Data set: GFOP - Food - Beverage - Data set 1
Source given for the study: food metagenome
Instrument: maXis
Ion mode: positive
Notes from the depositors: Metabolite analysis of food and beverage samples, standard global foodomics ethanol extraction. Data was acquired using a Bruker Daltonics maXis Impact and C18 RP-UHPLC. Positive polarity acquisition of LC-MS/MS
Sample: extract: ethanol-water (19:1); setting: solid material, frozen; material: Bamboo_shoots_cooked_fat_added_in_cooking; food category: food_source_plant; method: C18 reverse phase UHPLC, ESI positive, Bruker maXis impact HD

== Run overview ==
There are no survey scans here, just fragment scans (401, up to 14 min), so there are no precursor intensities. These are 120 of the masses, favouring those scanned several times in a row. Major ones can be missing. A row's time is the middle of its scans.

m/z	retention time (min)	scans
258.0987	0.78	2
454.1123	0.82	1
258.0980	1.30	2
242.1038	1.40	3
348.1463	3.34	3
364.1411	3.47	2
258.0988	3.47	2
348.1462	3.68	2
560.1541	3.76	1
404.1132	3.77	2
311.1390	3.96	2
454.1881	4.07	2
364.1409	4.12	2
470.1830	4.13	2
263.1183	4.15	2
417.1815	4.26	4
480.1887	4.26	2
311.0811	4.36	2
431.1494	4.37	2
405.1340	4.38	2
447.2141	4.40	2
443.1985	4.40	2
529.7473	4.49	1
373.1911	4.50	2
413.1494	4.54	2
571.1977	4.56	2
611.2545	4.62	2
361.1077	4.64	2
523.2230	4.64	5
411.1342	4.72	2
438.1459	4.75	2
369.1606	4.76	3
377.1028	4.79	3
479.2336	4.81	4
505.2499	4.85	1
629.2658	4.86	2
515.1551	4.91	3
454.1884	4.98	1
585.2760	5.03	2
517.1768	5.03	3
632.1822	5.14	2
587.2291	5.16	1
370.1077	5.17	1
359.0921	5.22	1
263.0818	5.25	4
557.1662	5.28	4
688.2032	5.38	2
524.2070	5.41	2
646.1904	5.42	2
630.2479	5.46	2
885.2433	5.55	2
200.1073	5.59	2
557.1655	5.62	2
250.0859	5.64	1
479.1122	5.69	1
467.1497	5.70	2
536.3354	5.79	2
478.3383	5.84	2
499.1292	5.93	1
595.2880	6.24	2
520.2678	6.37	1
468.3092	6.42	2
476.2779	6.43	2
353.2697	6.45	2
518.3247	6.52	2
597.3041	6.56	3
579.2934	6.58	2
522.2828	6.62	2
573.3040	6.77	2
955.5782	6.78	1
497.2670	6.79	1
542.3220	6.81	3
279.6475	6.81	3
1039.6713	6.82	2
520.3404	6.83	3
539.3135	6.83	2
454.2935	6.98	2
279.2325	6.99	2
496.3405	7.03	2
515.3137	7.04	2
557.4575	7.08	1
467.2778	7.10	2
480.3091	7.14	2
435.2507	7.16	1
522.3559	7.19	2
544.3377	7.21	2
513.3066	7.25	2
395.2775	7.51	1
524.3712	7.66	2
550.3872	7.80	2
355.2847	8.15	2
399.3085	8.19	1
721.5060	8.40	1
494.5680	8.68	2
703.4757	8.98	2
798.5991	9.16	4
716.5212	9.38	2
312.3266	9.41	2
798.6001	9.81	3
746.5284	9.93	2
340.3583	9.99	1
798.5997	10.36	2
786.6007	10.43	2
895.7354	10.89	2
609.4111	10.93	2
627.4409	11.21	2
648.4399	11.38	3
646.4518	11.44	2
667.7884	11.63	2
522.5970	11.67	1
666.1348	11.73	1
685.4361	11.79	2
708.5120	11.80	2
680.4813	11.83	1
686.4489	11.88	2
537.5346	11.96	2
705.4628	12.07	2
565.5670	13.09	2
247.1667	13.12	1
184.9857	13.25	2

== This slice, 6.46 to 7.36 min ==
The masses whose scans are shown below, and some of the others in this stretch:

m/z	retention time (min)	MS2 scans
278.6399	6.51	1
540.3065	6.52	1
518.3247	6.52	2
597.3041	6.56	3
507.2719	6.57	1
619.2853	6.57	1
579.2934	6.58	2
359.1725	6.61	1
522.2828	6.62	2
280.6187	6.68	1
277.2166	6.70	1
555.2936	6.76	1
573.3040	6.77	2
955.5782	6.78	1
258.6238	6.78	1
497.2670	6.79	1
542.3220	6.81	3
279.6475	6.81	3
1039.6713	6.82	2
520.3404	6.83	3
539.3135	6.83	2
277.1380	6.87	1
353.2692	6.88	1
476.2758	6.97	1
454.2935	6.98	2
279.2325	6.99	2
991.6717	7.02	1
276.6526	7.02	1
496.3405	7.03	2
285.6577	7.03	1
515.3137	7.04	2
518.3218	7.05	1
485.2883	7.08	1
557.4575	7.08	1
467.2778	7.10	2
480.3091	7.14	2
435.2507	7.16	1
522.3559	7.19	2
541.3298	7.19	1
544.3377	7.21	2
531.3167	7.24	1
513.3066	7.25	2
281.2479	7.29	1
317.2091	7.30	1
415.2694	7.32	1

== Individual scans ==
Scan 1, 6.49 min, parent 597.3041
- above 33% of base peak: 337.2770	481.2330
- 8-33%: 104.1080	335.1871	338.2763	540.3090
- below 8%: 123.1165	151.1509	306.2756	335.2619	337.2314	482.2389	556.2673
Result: The ion is C27H50O12P+. This scan alone may not settle the call.

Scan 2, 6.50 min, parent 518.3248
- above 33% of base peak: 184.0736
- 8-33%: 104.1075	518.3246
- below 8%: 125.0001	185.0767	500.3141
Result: Assigned ions: 184.0736 C5H15NO4P+, 125.0001 C2H6O4P+, 104.1075 C5H14NO+. Fragments are those of a lysophosphatidylcholine. Mass fits LPC 18:3, C26H48NO7P, as [M+H]+.

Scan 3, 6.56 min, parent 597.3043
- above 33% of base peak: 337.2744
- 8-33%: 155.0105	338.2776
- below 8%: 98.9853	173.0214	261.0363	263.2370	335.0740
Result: Fragments: 337.2744 C21H37O3+, 263.2370 C18H31O+, 155.0105 C3H8O5P+. A weak lead: LPI 18:2, C27H49O12P, [M+H]+.

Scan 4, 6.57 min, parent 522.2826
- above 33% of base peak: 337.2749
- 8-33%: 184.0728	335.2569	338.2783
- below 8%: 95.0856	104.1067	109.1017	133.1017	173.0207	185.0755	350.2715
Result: Peaks explained: 337.2749 C21H37O3+, 173.0207 C3H10O6P+, 95.0856 C7H11+. The ion is C24H45NO9P+. Class: Glycerophospholipids.

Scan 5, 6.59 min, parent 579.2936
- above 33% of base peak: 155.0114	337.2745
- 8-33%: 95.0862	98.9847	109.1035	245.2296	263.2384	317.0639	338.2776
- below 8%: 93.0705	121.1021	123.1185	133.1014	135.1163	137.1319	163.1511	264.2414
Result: Comes out with scan 3, and the two masses fit one molecule, C27H49O12P, as [M+H]+ there and [M+H-H2O]+ here. That would make the ion C27H48O11P+.

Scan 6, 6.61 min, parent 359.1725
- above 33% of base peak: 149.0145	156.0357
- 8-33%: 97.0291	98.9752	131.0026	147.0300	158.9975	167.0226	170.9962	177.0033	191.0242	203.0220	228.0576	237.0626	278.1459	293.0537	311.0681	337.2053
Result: Fragments with one fitting formula: 97.0291 C5H5O2+. No formula scored well. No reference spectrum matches.

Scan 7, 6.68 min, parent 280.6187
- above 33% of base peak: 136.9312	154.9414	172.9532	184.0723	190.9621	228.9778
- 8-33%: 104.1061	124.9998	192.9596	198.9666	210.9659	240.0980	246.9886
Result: Reads as inorganic or metal-containing ion.

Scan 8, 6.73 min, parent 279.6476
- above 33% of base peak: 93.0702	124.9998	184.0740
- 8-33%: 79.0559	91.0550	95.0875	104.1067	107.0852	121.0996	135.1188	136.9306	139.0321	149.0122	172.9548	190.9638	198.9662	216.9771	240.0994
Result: No formula scored well. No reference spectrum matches.

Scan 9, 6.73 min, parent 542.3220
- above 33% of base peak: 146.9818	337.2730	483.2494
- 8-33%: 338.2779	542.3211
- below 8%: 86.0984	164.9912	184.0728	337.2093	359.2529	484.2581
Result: Losses from the precursor: C3H9N to 483.2494. Peaks explained: 483.2494 C23H41NaO7P+, 337.2730 C19H38NaO3+, 146.9818 C2H5NaO4P+. Ion C26H50NNaO7P+, likely [M+Na]+ of C26H50NO7P; structure open. Class: Glycerophospholipids.

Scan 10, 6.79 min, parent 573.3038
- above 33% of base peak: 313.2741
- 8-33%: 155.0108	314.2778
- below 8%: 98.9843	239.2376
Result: Peaks explained: 313.2741 C19H37O3+, 239.2376 C16H31O+, 155.0108 C3H8O5P+. Likely the lipid LPI 16:0 (C25H49O12P, [M+H]+).

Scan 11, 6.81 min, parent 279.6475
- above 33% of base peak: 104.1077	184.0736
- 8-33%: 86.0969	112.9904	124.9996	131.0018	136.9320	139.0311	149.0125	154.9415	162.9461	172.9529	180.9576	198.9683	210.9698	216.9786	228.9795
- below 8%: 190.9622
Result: No formula scored well. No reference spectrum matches.

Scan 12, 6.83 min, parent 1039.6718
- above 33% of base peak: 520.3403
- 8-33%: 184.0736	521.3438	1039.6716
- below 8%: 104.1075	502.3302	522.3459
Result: Elutes with scan 9, and together they fit one molecule, C26H50NO7P, as [M+Na]+ there and [2M+H]+ here. That would make the ion C52H101N2O14P2+.

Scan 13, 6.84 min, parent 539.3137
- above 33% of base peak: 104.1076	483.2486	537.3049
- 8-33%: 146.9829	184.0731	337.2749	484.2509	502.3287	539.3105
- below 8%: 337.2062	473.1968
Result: Tentative composition C29H48O7P+. Another ion of the same compound would help confirm this. Much of the strong signal is not assigned to this ion.

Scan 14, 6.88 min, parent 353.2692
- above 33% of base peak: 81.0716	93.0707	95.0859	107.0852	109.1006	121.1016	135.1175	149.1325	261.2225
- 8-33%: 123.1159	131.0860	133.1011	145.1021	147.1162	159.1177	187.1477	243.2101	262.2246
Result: Assigned product ions: 261.2225 C18H29O+, 135.1175 C10H15+, 121.1016 C9H13+, 93.0707 C7H9+. [M+H]+ of MG 18:3, C21H36O4.

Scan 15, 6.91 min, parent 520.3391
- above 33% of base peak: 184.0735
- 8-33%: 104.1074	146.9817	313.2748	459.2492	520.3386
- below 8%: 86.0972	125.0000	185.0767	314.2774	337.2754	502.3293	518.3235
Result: Elutes with scan 9, and the two masses fit one molecule, C26H50NO7P, as [M+Na]+ there and [M+H]+ here. Peaks explained: 337.2754 C21H37O3+, 313.2748 C19H37O3+, 184.0735 C5H15NO4P+, 125.0000 C2H6O4P+, 104.1074 C5H14NO+, 86.0972 C5H12N+. A weak lead: LPC 18:2, C26H50NO7P, [M+H]+.

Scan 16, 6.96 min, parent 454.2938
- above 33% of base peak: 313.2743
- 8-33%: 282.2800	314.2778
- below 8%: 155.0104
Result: [M+H]+ of LPE 16:0, C21H44NO7P (rule-based lipid annotation). The spectrum gives chain length, not branching or attachment site.

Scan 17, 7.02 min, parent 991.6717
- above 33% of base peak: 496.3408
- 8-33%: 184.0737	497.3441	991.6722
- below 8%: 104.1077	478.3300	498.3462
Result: Fragments: 496.3408 C24H51NO7P+, 478.3300 C24H49NO6P+, 184.0737 C5H15NO4P+, 104.1077 C5H14NO+. The ion is C48H101N2O14P2+. Class: Glycerophospholipids.

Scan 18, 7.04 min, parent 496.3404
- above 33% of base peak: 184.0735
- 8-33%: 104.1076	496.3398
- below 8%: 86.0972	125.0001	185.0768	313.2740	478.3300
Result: Fragment formulas: 478.3300 C24H49NO6P+, 313.2740 C19H37O3+, 184.0735 C5H15NO4P+, 125.0001 C2H6O4P+, 104.1076 C5H14NO+, 86.0972 C5H12N+. Fragments are those of a lysophosphatidylcholine. Mass fits LPC 16:0, C24H50NO7P, as [M+H]+. The spectrum gives chain length, not branching or attachment site.

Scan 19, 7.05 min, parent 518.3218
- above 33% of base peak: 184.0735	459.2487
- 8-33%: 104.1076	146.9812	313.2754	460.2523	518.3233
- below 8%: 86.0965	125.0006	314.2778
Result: Elutes with scan 18, and together they fit one molecule, C24H50NO7P, as [M+H]+ there and [M+Na]+ here. Peaks explained: 459.2487 C21H41NaO7P+, 313.2754 C19H37O3+, 104.1076 C5H14NO+, 86.0965 C5H12N+. [M+Na]+ of LPC 16:0, C24H50NO7P.

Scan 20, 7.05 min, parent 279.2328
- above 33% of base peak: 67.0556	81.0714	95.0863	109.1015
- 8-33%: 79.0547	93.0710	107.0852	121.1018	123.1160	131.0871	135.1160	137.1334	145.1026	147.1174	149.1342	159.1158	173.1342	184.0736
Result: Tentative composition C18H31O2+. This scan alone may not settle the call.

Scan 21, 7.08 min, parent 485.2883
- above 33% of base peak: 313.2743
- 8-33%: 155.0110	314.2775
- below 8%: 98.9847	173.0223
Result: Fragments: 313.2743 C19H37O3+, 155.0110 C3H8O5P+. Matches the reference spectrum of LPG 16:0: C22H45O9P, ion [M+H]+. Branching and the place of the chain on the backbone are not determined. Belongs to lysophosphatidylglycerol.

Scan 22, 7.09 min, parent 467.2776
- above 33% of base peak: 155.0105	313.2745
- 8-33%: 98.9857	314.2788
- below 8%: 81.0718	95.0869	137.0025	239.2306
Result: Comes out with scan 21, and the two masses fit one molecule, C22H45O9P, as [M+H]+ there and [M+H-H2O]+ here. That would make the ion C22H44O8P+.

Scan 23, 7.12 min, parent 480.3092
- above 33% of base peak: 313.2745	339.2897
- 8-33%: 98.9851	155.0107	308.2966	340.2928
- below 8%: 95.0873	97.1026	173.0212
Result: Assigned ions: 339.2897 C21H39O3+, 313.2745 C19H37O3+. LPE 18:1, C23H46NO7P, [M+H]+; lysophosphatidylethanolamine by its class-specific fragments.

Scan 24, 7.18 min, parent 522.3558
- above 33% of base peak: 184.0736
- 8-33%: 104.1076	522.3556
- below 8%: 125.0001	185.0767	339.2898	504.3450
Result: Assigned ions: 184.0736 C5H15NO4P+, 125.0001 C2H6O4P+, 104.1076 C5H14NO+. Lipid: LPC 18:1 (C26H52NO7P, [M+H]+).

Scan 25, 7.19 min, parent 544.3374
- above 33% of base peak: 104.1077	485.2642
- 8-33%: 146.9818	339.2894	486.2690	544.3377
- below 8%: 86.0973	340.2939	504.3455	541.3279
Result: Comes out with scan 24, and together they fit one molecule, C26H52NO7P, as [M+H]+ there and [M+Na]+ here. Assigned ions: 485.2642 C23H43NaO7P+, 339.2894 C19H40NaO3+, 146.9818 C2H5NaO4P+, 104.1077 C5H14NO+, 86.0973 C5H12N+. C26H52NO7P, [M+Na]+: LPC 18:1 or an isomer (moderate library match). Double-bond position and branching are not determined. Compound class: lysophosphatidylcholine.

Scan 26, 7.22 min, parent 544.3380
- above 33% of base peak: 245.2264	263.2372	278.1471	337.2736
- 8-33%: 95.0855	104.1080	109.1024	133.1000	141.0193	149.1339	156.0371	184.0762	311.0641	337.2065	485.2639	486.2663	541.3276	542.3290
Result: Comes out with scan 24, and the two masses fit one molecule, C26H52NO7P, as [M+H]+ there and [M+Na]+ here. The ion is then C26H52NNaO7P+.

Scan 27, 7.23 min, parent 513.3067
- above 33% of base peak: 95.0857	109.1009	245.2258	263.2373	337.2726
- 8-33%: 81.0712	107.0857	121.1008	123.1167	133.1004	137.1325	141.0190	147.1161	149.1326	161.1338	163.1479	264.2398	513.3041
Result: Assigned product ions: 263.2373 C18H31O+, 95.0857 C7H11+. The ion is C27H45O9+.

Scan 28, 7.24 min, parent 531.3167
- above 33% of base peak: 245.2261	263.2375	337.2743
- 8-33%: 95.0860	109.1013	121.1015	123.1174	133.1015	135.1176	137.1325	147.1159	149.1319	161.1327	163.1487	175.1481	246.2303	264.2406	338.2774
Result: Peaks explained: 337.2743 C21H37O3+, 263.2375 C18H31O+. Ion C27H47O10+, likely [M+H]+ of C27H46O10; structure open. Class: Fatty Acyls.
Candidates for C27H46O10 [M+H]+, with the chance of each:
  CCCCCC=CCC=CCCCCCCCC(=O)OCC(O)COC1OC(C(=O)O)C(O)C(O)C1O 0.26
  something else 0.74

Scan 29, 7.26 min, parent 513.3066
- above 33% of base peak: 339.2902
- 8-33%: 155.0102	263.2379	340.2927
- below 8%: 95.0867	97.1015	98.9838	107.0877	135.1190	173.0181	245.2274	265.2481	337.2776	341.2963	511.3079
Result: Elutes with scan 28, and the two masses fit one molecule, C27H46O10, as [M+H]+ there and [M+H-H2O]+ here. That would make the ion C27H45O9+.

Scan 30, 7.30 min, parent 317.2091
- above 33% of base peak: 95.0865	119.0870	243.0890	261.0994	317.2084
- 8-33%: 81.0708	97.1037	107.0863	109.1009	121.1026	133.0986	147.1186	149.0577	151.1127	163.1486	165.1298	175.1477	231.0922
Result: The ion is C18H30NaO3+. Class: Fatty Acyls. Another ion of the same compound would help confirm this.

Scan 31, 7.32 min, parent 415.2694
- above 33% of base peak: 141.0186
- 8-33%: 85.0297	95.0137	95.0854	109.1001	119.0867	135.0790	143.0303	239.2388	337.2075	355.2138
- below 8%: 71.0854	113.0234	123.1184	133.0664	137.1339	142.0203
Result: Losses from the precursor: C6H8O6 to 239.2388. Assigned ions: 141.0186 C6H5O4+, 119.0867 C9H11+. Ion C22H39O7+, likely [M+H]+ of C22H38O7; structure open.
Candidates for C22H38O7 [M+H]+, with the chance of each:
  Ascorbyl palmitate, CCCCCCCCCCCCCCCC(=O)OCC(O)C1OC(=O)C(O)=C1O 0.12
  CCCCCCCCCCCCCCCC(=O)OC(CO)C1OC(=O)C(O)=C1O 0.04
  something else 0.84

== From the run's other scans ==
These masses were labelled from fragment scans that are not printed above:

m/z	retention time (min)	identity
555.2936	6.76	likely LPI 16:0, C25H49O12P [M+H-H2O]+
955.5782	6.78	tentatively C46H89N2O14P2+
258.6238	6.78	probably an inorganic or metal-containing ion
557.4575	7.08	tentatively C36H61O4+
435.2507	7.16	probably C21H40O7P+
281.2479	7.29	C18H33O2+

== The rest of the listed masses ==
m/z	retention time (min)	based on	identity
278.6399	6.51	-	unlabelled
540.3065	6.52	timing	probably [M+Na]+ of the molecule that gives 518.3247 (LPC 18:3)
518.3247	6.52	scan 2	LPC 18:3, C26H48NO7P [M+H]+
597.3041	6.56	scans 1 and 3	tentatively LPI 18:2, C27H49O12P [M+H]+
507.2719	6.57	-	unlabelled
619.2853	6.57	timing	probably [M+Na]+ of the molecule that gives 597.3041 (tentatively LPI 18:2)
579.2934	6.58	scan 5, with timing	probably [M+H-H2O]+ of the molecule that gives 597.3041 (tentatively LPI 18:2)
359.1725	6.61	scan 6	unlabelled
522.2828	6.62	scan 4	C24H45NO9P+
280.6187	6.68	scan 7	probably an inorganic or metal-containing ion
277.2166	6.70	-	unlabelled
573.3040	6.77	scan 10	likely LPI 16:0, C25H49O12P [M+H]+
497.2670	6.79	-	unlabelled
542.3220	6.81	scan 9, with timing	probably [M+Na]+ of the molecule that gives 520.3404 (tentatively LPC 18:2)
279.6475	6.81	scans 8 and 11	unlabelled
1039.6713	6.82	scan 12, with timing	probably [2M+H]+ of the molecule that gives 520.3404 (tentatively LPC 18:2)
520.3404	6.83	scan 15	tentatively LPC 18:2, C26H50NO7P [M+H]+
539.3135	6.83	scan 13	tentatively C29H48O7P+ (the spectrum may be mixed)
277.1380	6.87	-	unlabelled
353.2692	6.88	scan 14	MG 18:3, C21H36O4 [M+H]+
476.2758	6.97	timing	probably [M+Na]+ of the molecule that gives 454.2935 (LPE 16:0)
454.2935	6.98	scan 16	LPE 16:0, C21H44NO7P [M+H]+
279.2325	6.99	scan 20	tentatively C18H31O2+
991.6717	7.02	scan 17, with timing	probably [2M+H]+ of the molecule that gives 496.3405 (LPC 16:0)
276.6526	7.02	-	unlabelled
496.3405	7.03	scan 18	LPC 16:0, C24H50NO7P [M+H]+
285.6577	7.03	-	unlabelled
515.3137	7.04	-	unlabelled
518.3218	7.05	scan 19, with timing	probably [M+Na]+ of the molecule that gives 496.3405 (LPC 16:0)
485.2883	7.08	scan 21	putatively LPG 16:0, C22H45O9P [M+H]+
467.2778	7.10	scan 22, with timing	probably [M+H-H2O]+ of the molecule that gives 485.2883 (putatively LPG 16:0)
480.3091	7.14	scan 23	LPE 18:1, C23H46NO7P [M+H]+
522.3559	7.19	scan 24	LPC 18:1, C26H52NO7P [M+H]+
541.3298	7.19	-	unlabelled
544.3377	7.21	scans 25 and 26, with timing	probably [M+Na]+ of the molecule that gives 522.3559 (LPC 18:1)
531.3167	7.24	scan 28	probably C27H46O10 [M+H]+
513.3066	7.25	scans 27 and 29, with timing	probably [M+H-H2O]+ of the molecule that gives 531.3167 (C27H46O10)
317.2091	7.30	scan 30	probably C18H30NaO3+
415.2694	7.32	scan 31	probably C22H38O7 [M+H]+

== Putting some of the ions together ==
- At 6.52 min, 2 masses probably come from one molecule, LPC 18:3 (C26H48NO7P): 518.3247 [M+H]+ and 540.3065 [M+Na]+.
- At 6.56 min, 3 masses probably come from one molecule, tentatively LPI 18:2 (C27H49O12P): 597.3041 [M+H]+, 619.2853 [M+Na]+ and 579.2934 [M+H-H2O]+.
- At 6.83 min, 3 masses probably come from one molecule, tentatively LPC 18:2 (C26H50NO7P): 520.3404 [M+H]+, 542.3220 [M+Na]+ and 1039.6713 [2M+H]+.
- At 6.98 min, 2 masses probably come from one molecule, LPE 16:0 (C21H44NO7P): 454.2935 [M+H]+ and 476.2758 [M+Na]+.
- At 7.03 min, 3 masses probably come from one molecule, LPC 16:0 (C24H50NO7P): 496.3405 [M+H]+, 518.3218 [M+Na]+ and 991.6717 [2M+H]+.
- At 7.08 min, 2 masses probably come from one molecule, putatively LPG 16:0 (C22H45O9P): 485.2883 [M+H]+ and 467.2778 [M+H-H2O]+.
- At 7.19 min, 2 masses probably come from one molecule, LPC 18:1 (C26H52NO7P): 522.3559 [M+H]+ and 544.3377 [M+Na]+.
- At 7.24 min, 2 masses probably come from one molecule, C27H46O10: 531.3167 [M+H]+ and 513.3066 [M+H-H2O]+.